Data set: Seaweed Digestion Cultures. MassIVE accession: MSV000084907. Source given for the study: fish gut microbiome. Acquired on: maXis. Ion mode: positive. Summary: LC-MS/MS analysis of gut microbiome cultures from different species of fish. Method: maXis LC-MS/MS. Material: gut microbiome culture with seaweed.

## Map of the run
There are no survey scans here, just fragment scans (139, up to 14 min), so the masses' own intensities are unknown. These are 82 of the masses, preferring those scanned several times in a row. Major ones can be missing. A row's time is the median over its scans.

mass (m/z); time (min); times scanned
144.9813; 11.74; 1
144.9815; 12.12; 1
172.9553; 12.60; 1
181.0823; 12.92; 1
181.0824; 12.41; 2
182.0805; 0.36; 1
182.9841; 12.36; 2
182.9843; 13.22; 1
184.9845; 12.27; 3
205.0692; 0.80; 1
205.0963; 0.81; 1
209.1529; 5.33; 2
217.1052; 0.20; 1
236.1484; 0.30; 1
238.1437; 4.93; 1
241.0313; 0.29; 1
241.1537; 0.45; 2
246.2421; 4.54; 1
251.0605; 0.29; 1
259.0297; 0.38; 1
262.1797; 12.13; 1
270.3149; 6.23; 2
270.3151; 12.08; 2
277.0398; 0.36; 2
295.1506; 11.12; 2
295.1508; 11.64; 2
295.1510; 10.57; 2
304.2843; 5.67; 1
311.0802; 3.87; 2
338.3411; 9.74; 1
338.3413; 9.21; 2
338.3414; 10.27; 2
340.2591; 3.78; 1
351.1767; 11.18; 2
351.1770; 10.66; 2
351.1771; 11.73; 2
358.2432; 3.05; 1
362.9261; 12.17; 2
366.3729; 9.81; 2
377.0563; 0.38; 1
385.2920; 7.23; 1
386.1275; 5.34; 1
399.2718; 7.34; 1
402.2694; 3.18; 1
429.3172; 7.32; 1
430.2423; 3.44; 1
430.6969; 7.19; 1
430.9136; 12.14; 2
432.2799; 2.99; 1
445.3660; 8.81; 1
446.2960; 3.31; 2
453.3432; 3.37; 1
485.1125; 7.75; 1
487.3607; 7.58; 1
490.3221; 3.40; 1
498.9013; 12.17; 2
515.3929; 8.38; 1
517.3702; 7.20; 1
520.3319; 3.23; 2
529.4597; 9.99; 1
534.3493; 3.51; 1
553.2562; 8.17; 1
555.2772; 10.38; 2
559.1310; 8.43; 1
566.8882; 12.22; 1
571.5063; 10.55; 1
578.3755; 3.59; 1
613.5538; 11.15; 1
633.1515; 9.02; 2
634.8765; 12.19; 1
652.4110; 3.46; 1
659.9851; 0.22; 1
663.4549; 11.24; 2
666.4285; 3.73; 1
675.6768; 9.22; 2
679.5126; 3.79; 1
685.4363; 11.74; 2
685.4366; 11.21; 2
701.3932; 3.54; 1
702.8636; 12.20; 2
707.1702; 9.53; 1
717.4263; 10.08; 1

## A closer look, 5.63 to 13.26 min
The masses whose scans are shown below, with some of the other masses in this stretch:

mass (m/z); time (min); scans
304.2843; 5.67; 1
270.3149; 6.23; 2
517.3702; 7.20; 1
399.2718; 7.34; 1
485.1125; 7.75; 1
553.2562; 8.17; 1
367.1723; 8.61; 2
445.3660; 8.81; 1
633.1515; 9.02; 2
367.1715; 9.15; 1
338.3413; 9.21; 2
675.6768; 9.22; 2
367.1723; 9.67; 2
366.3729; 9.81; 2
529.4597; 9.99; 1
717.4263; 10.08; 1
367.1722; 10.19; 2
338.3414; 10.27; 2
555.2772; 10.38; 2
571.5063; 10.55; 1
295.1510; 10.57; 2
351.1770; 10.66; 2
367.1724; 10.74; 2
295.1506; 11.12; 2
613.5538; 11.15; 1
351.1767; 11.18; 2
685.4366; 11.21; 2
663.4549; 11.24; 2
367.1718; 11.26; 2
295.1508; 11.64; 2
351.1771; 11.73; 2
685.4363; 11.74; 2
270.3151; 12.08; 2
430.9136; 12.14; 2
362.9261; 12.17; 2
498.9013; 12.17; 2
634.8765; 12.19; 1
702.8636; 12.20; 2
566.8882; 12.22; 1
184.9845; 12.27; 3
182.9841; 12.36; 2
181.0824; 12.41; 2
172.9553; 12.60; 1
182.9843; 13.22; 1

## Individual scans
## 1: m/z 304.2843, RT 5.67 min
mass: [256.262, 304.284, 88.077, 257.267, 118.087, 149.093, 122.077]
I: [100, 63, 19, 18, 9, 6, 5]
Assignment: [M+H]+ of C17H37NO3; a weak lead is N,N-bis(2-hydroxyethyl)tridecan-1-amine oxide, CCCCCCCCCCCCC[N+]([O-])(CCO)CCO or something close to it. (p = 0.67).
Peaks: 304.284 C17H38NO3+ precursor; 256.262 C16H34NO+ loss of CH4O2; 118.087 C5H12NO2+ loss of C12H26O; 88.077 C4H10NO+

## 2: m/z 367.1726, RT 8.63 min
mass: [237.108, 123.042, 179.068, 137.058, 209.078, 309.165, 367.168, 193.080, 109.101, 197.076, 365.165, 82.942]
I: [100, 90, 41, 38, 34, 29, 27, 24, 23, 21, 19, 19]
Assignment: Ion formula probably C17H28NaO7+. (p = 0.72).
Peaks: 309.165 C15H26NaO5+ loss of C2H2O2; 209.078 C9H14NaO4+ loss of C8H14O3; 179.068 C8H12NaO3+ loss of C9H16O4; 137.058 C6H10NaO2+; 123.042 C5H8NaO2+; 109.101 C8H13+

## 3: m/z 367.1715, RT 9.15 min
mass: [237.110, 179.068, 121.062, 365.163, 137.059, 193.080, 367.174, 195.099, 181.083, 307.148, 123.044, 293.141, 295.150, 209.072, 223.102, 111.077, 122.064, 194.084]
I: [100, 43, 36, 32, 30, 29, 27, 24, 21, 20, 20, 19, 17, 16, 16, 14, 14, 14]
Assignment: Ion formula probably C17H28NaO7+. The call may need more than this one scan. (p = 0.59).
Peaks: 367.174 C17H28NaO7+ precursor; 295.150 C14H24NaO5+ loss of C3H4O2; 293.141 C16H21O5+; 237.110 C11H18NaO4+ loss of C6H10O3; 195.099 C9H16NaO3+ loss of C8H12O4; 181.083 C8H14NaO3+ loss of C9H14O4; 179.068 C8H12NaO3+ loss of C9H16O4; 123.044 C7H7O2+; 121.062 C6H10NaO+; 111.077 C5H12NaO+

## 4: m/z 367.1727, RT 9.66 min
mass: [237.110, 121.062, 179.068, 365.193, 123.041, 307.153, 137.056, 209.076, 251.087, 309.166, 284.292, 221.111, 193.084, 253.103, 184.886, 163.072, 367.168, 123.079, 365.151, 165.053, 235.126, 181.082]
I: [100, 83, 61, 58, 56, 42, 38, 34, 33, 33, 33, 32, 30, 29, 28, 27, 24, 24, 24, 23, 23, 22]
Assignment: Ion C17H28NaO7+, likely [M+Na]+ of C17H28O7; structure open. A better scan would help confirm this. (p = 0.79).
Peaks: 309.166 C15H26NaO5+ loss of C2H2O2; 307.153 C15H24NaO5+ loss of C2H4O2; 253.103 C11H18NaO5+ loss of C6H10O2; 237.110 C11H18NaO4+ loss of C6H10O3; 193.084 C9H14NaO3+ loss of C8H14O4; 179.068 C8H12NaO3+ loss of C9H16O4; 165.053 C7H10NaO3+; 163.072 C8H12NaO2+; 123.079 C6H12NaO+; 123.041 C5H8NaO2+; 121.062 C6H10NaO+

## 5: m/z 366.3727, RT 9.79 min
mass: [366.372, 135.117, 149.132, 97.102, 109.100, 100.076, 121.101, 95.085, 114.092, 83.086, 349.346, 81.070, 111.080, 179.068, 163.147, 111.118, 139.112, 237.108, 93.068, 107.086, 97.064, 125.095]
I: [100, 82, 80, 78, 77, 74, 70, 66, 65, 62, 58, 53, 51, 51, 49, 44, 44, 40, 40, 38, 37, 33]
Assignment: Tentatively the lipid FA 24:1 amide (C24H47NO, [M+H]+). (p = 0.52).
Peaks: 366.372 C24H48NO+ precursor; 349.346 C24H45O+ loss of NH3; 149.132 C11H17+; 139.112 C9H15O+; 135.117 C10H15+; 121.101 C9H13+; 114.092 C6H12NO+; 111.118 C8H15+; 111.080 C7H11O+; 109.100 C8H13+; 107.086 C8H11+; 100.076 C5H10NO+; 97.102 C7H13+; 97.064 C6H9O+; 95.085 C7H11+; 83.086 C6H11+; 81.070 C6H9+

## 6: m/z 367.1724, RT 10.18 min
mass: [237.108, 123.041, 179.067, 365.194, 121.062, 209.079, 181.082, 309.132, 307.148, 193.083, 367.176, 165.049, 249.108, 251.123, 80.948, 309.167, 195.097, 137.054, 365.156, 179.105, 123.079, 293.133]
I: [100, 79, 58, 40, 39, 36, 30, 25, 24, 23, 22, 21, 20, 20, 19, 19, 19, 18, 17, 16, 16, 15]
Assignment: Ion formula probably C17H28NaO7+. The call may need more than this one scan.

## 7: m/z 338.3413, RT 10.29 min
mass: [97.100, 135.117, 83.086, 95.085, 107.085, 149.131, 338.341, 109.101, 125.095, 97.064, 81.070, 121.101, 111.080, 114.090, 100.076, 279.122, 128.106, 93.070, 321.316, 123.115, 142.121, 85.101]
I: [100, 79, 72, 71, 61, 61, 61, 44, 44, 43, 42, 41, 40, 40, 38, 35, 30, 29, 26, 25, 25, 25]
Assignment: Ion C22H44NO+, likely [M+H]+ of C22H43NO; structure open. (p = 0.96). Likely class: Fatty Acyls.
Peaks: 338.341 C22H44NO+ precursor; 321.316 C22H41O+ loss of NH3; 135.117 C10H15+; 128.106 C7H14NO+; 125.095 C8H13O+; 121.101 C9H13+; 114.090 C6H12NO+; 111.080 C7H11O+; 109.101 C8H13+; 107.085 C8H11+; 100.076 C5H10NO+; 97.100 C7H13+; 97.064 C6H9O+; 95.085 C7H11+; 93.070 C7H9+; 85.101 C6H13+; 83.086 C6H11+; 81.070 C6H9+

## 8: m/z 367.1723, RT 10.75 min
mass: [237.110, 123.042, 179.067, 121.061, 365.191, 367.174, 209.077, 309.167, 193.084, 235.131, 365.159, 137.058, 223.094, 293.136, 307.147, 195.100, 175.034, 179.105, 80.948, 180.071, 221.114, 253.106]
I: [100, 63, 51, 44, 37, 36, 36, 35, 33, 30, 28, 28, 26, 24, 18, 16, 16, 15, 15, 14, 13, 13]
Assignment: Ion C17H28NaO7+, likely [M+Na]+ of C17H28O7; structure open. A better scan would help confirm this. (p = 0.77).
Peaks: 367.174 C17H28NaO7+ precursor; 309.167 C15H26NaO5+ loss of C2H2O2; 293.136 C14H22NaO5+ loss of C3H6O2; 237.110 C11H18NaO4+ loss of C6H10O3; 235.131 C12H20NaO3+ loss of C5H8O4; 223.094 C10H16NaO4+ loss of C7H12O3; 221.114 C11H18NaO3+ loss of C6H10O4; 209.077 C9H14NaO4+ loss of C8H14O3; 195.100 C9H16NaO3+ loss of C8H12O4; 193.084 C9H14NaO3+ loss of C8H14O4; 179.105 C9H16NaO2+ loss of C8H12O5; 179.067 C8H12NaO3+ loss of C9H16O4; 137.058 C6H10NaO2+; 123.042 C5H8NaO2+; 121.061 C6H10NaO+

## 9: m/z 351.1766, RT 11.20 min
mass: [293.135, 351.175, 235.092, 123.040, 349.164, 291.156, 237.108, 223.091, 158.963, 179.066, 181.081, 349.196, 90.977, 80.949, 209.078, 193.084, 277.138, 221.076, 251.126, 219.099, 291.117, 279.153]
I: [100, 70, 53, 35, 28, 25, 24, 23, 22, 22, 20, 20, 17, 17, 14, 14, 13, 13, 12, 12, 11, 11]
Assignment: Ion formula probably C17H28NaO6+. A better scan would help confirm this.

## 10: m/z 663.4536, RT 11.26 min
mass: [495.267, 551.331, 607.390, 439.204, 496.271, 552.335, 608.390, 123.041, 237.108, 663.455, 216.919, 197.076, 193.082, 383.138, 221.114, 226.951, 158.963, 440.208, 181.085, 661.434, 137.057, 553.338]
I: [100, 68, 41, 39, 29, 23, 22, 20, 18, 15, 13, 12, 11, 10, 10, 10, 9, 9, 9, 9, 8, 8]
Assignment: Likely Tris(2,4-di-tert-butylphenyl)phosphate, CC(C)(C)c1ccc(OP(=O)(Oc2ccc(C(C)(C)C)cc2C(C)(C)C)Oc2ccc(C(C)(C)C)cc2C(C)(C)C)c(C(C)(C)C)c1 (C42H63O4P, [M+H]+). (p = 0.79). Likely class: Organic phosphoric acids and derivatives.
Candidates for C42H63O4P [M+H]+, with the chance of each: Tris(2,4-di-tert-butylphenyl)phosphate, CC(C)(C)c1ccc(OP(=O)(Oc2ccc(C(C)(C)C)cc2C(C)(C)C)Oc2ccc(C(C)(C)C)cc2C(C)(C)C)c(C(C)(C)C)c1: 79%; not listed: 21%
Peaks: 663.455 C42H64O4P+ precursor; 607.390 C38H56O4P+ loss of C4H8; 551.331 C34H48O4P+ loss of C8H16; 495.267 C30H40O4P+ loss of C12H24; 439.204 C26H32O4P+

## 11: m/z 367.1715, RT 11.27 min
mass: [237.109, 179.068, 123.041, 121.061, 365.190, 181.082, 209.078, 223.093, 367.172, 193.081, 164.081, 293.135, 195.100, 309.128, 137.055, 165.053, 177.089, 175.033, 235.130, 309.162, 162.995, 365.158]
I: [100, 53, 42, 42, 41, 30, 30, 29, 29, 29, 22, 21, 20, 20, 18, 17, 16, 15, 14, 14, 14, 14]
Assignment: Ion C17H28NaO7+, likely [M+Na]+ of C17H28O7; structure open. A better scan would help confirm this. (p = 0.79).
Peaks: 367.172 C17H28NaO7+ precursor; 293.135 C14H22NaO5+ loss of C3H6O2; 237.109 C11H18NaO4+ loss of C6H10O3; 235.130 C12H20NaO3+ loss of C5H8O4; 223.093 C10H16NaO4+ loss of C7H12O3; 209.078 C9H14NaO4+ loss of C8H14O3; 181.082 C8H14NaO3+ loss of C9H14O4; 179.068 C8H12NaO3+ loss of C9H16O4; 177.089 C9H14NaO2+ loss of C8H14O5; 123.041 C5H8NaO2+; 121.061 C6H10NaO+

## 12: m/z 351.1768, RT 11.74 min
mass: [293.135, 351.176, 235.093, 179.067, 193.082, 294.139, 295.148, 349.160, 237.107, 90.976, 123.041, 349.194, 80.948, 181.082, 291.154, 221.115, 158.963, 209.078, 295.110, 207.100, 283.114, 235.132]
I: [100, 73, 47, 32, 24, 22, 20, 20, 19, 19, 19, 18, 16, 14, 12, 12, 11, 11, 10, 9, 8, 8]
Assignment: Ion C17H28NaO6+, likely [M+Na]+ of C17H28O6; structure open. (p = 0.81).
Peaks: 351.176 C17H28NaO6+ precursor; 293.135 C14H22NaO5+ loss of C3H6O; 283.114 C12H20NaO6+ loss of C5H8; 235.093 C11H16NaO4+ loss of C6H12O2; 221.115 C11H18NaO3+ loss of C6H10O3; 209.078 C9H14NaO4+ loss of C8H14O2; 207.100 C10H16NaO3+ loss of C7H12O3; 181.082 C8H14NaO3+ loss of C9H14O3; 179.067 C8H12NaO3+ loss of C9H16O3; 123.041 C5H8NaO2+

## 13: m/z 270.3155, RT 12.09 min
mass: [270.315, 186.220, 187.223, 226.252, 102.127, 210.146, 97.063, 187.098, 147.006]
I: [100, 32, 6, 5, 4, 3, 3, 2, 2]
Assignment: Ion formula C18H40N+; adduct and structure open.

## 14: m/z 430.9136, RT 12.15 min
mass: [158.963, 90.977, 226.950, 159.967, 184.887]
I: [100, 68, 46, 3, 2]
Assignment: Reads as salt cluster ion. (p = 0.80)

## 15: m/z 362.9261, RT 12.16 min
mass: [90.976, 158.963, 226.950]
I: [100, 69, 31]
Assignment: Reads as salt cluster ion. (p = 0.80)

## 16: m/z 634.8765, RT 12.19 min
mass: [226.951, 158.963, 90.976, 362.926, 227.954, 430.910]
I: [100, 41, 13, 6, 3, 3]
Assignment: Reads as salt cluster ion. (p = 0.80)

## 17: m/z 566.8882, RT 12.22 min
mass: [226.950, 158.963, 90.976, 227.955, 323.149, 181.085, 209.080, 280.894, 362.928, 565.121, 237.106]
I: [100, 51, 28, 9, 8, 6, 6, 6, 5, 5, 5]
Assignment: Reads as salt cluster ion. (p = 0.80)

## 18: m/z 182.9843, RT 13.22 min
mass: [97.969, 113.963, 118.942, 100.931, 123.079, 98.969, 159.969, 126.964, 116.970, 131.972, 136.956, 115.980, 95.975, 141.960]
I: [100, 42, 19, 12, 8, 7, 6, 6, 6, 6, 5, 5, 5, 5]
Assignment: Reads as inorganic or metal-containing ion. (p = 0.80)

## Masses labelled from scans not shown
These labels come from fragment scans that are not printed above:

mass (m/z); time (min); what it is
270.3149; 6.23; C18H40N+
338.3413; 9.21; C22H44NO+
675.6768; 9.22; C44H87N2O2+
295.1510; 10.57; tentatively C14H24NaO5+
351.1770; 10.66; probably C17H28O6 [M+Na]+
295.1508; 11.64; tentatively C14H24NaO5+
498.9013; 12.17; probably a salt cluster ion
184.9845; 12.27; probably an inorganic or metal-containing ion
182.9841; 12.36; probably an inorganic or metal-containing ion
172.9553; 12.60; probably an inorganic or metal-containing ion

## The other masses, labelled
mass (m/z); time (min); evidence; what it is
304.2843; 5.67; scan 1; tentatively N,N-bis(2-hydroxyethyl)tridecan-1-amine oxide or an isomer, C17H37NO3 [M+H]+, usually a lab contaminant
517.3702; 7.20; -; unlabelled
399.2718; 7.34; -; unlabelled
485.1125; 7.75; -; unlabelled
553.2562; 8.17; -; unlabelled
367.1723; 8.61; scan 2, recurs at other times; tentatively C17H28NaO7+ (perhaps background, or a peak's tail)
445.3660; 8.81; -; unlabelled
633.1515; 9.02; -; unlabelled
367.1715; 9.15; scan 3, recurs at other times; tentatively C17H28NaO7+ (perhaps background, or a peak's tail)
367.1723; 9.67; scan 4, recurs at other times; probably C17H28O7 [M+Na]+ (perhaps background, or a peak's tail)
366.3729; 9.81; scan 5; tentatively FA 24:1 amide, C24H47NO [M+H]+, usually a lab contaminant
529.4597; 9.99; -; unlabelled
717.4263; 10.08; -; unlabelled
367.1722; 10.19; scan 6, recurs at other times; tentatively C17H28NaO7+ (perhaps background, or a peak's tail)
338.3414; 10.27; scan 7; probably C22H43NO [M+H]+
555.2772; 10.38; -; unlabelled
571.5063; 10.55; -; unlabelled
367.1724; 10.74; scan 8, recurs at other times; probably C17H28O7 [M+Na]+ (perhaps background, or a peak's tail)
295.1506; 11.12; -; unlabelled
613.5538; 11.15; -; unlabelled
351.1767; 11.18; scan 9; tentatively C17H28NaO6+
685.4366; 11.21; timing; probably [M+Na]+ of the molecule that gives 663.4549 (likely Tris(2,4-di-tert-butylphenyl)phosphate), usually a lab contaminant
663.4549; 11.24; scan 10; likely Tris(2,4-di-tert-butylphenyl)phosphate, C42H63O4P [M+H]+, usually a lab contaminant
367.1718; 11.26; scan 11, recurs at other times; probably C17H28O7 [M+Na]+ (perhaps background, or a peak's tail)
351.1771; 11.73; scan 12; probably C17H28O6 [M+Na]+
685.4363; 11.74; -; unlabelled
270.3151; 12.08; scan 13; probably C18H40N+
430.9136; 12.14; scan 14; probably a salt cluster ion
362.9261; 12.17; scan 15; probably a salt cluster ion
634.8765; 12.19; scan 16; probably a salt cluster ion
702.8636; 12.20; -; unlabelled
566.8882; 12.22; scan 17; probably a salt cluster ion
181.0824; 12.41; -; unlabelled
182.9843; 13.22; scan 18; probably an inorganic or metal-containing ion

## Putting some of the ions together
- At 11.24 min, 2 masses probably come from one molecule, likely Tris(2,4-di-tert-butylphenyl)phosphate (C42H63O4P), usually a lab contaminant: 663.4549 [M+H]+ and 685.4366 [M+Na]+.